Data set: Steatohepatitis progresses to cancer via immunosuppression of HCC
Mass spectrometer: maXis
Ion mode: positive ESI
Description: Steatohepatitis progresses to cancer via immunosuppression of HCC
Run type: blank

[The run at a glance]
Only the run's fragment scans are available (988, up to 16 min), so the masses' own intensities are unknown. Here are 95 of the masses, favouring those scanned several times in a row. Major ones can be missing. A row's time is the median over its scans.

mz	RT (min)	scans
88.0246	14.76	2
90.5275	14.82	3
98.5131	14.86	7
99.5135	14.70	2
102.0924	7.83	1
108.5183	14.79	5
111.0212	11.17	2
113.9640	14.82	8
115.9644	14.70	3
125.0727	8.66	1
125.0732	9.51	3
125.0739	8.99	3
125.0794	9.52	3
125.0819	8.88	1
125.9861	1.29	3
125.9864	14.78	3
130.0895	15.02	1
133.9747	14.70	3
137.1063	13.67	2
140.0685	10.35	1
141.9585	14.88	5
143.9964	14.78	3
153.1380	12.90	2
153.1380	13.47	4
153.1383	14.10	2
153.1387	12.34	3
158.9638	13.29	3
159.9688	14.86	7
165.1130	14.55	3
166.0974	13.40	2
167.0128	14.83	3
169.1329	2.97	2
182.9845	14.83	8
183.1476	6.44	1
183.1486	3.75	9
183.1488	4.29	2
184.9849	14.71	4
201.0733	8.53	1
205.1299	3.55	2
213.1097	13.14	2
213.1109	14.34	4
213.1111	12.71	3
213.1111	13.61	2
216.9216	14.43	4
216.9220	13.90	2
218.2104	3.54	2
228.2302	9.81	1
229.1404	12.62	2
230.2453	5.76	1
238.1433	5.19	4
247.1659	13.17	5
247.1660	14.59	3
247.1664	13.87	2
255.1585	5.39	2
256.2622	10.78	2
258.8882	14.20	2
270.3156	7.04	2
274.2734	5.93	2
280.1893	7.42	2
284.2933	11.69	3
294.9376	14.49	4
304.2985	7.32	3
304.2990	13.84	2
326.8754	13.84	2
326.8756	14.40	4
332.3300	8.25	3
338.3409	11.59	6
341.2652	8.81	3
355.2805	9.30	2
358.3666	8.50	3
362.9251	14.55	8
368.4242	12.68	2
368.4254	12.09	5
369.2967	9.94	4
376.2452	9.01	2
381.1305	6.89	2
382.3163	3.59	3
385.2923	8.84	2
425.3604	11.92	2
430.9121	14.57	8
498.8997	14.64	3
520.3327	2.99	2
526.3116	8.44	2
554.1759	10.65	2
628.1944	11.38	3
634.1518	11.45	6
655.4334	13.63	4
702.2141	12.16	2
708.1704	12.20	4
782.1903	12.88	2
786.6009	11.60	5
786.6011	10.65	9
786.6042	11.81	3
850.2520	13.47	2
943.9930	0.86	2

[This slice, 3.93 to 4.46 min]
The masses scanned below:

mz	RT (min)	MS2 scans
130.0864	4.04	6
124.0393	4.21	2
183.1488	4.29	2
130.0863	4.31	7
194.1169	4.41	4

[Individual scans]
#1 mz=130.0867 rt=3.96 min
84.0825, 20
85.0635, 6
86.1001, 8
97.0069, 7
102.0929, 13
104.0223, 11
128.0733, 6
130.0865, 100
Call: Ion C6H12NO2+, likely [M+H]+ of C6H11NO2; structure open.

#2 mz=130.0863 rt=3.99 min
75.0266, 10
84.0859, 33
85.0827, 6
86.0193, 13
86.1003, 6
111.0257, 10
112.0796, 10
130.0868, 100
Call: The ion is C6H12NO2+.

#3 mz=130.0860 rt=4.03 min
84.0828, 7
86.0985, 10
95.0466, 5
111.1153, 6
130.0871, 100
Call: The ion is C6H12NO2+.

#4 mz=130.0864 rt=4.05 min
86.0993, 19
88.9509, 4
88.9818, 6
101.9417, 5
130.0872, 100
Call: The ion is C6H12NO2+.

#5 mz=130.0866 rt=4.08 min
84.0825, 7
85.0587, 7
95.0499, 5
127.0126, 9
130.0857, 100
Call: The ion is C6H12NO2+.

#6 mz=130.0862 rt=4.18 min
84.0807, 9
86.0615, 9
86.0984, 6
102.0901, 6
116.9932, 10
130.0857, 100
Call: Ion C6H12NO2+, likely [M+H]+ of C6H11NO2; structure open.
Assigned peaks: 84.0807: C5H10N+; 86.0615: C4H8NO+; 102.0901: C5H12NO+; 130.0857: precursor

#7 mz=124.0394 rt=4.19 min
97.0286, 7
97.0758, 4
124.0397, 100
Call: The ion is C6H6NO2+. A better scan would help confirm this.
Assigned peaks: 97.0286: C5H5O2+; 124.0397: precursor

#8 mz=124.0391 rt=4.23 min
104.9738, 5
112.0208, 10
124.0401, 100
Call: Ion formula probably C6H6NO2+. A better scan would help confirm this.

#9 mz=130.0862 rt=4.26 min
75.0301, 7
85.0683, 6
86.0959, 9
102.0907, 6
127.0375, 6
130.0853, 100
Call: Ion C6H12NO2+, likely [M+H]+ of C6H11NO2; structure open.
Assigned peaks: 86.0959: C5H12N+; 102.0907: C5H12NO+; 130.0853: precursor

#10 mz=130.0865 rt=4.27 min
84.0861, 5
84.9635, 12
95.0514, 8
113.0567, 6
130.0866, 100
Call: The ion is C6H12NO2+.

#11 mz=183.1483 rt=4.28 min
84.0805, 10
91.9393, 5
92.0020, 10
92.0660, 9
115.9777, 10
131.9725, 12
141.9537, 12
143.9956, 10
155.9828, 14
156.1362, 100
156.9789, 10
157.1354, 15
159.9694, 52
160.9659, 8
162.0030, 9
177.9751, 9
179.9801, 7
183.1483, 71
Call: The ion is C10H19N2O+. A better scan would help confirm this. Some main peaks are unassigned, so the spectrum may be mixed.

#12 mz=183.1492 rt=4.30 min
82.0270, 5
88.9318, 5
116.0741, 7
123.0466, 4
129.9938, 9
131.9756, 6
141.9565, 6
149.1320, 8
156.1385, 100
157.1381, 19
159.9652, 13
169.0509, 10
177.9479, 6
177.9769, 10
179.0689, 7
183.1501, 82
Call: Ion C10H19N2O+, likely [M+H]+ of C10H18N2O; structure open. A better scan would help confirm this.
Assigned peaks: 82.0270: C4H4NO+; 156.1385: C9H18NO+; 183.1501: precursor

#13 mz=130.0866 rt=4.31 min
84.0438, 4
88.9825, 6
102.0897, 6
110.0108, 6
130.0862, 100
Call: Ion C6H12NO2+, likely [M+H]+ of C6H11NO2; structure open.

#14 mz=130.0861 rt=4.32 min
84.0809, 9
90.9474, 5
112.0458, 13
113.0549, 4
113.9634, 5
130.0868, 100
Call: The ion is C6H12NO2+.

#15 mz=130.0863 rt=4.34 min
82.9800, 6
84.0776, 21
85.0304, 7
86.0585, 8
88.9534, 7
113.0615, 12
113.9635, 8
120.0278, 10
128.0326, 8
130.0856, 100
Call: Ion formula probably C6H12NO2+.

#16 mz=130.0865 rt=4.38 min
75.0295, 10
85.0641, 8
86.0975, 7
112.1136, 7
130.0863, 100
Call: Ion C6H12NO2+, likely [M+H]+ of C6H11NO2; structure open.

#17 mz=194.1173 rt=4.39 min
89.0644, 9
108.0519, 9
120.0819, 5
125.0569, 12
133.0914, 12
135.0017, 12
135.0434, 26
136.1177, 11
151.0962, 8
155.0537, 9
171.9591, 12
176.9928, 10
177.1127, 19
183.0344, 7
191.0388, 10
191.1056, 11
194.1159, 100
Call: Ion formula probably C11H16NO2+. A better scan would help confirm this.

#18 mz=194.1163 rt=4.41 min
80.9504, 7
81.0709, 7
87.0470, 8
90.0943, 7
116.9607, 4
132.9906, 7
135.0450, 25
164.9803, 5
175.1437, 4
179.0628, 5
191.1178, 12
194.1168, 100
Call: Ion formula probably C11H16NO2+. A better scan would help confirm this.

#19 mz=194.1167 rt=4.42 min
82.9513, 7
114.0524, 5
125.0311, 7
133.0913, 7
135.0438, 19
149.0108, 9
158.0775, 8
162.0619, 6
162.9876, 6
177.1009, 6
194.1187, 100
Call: Ion formula probably C11H16NO2+. A better scan would help confirm this.

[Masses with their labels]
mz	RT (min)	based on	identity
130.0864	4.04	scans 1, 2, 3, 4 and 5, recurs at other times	probably C6H11NO2 [M+H]+ (perhaps background, or a peak's tail)
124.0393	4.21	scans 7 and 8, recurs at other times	probably C6H6NO2+ (perhaps background, or a peak's tail)
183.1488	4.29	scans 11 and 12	probably C10H18N2O [M+H]+
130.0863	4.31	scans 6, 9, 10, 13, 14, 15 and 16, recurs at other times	probably C6H11NO2 [M+H]+ (perhaps background, or a peak's tail)
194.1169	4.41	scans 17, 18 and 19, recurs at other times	tentatively C11H16NO2+ (perhaps background, or a peak's tail)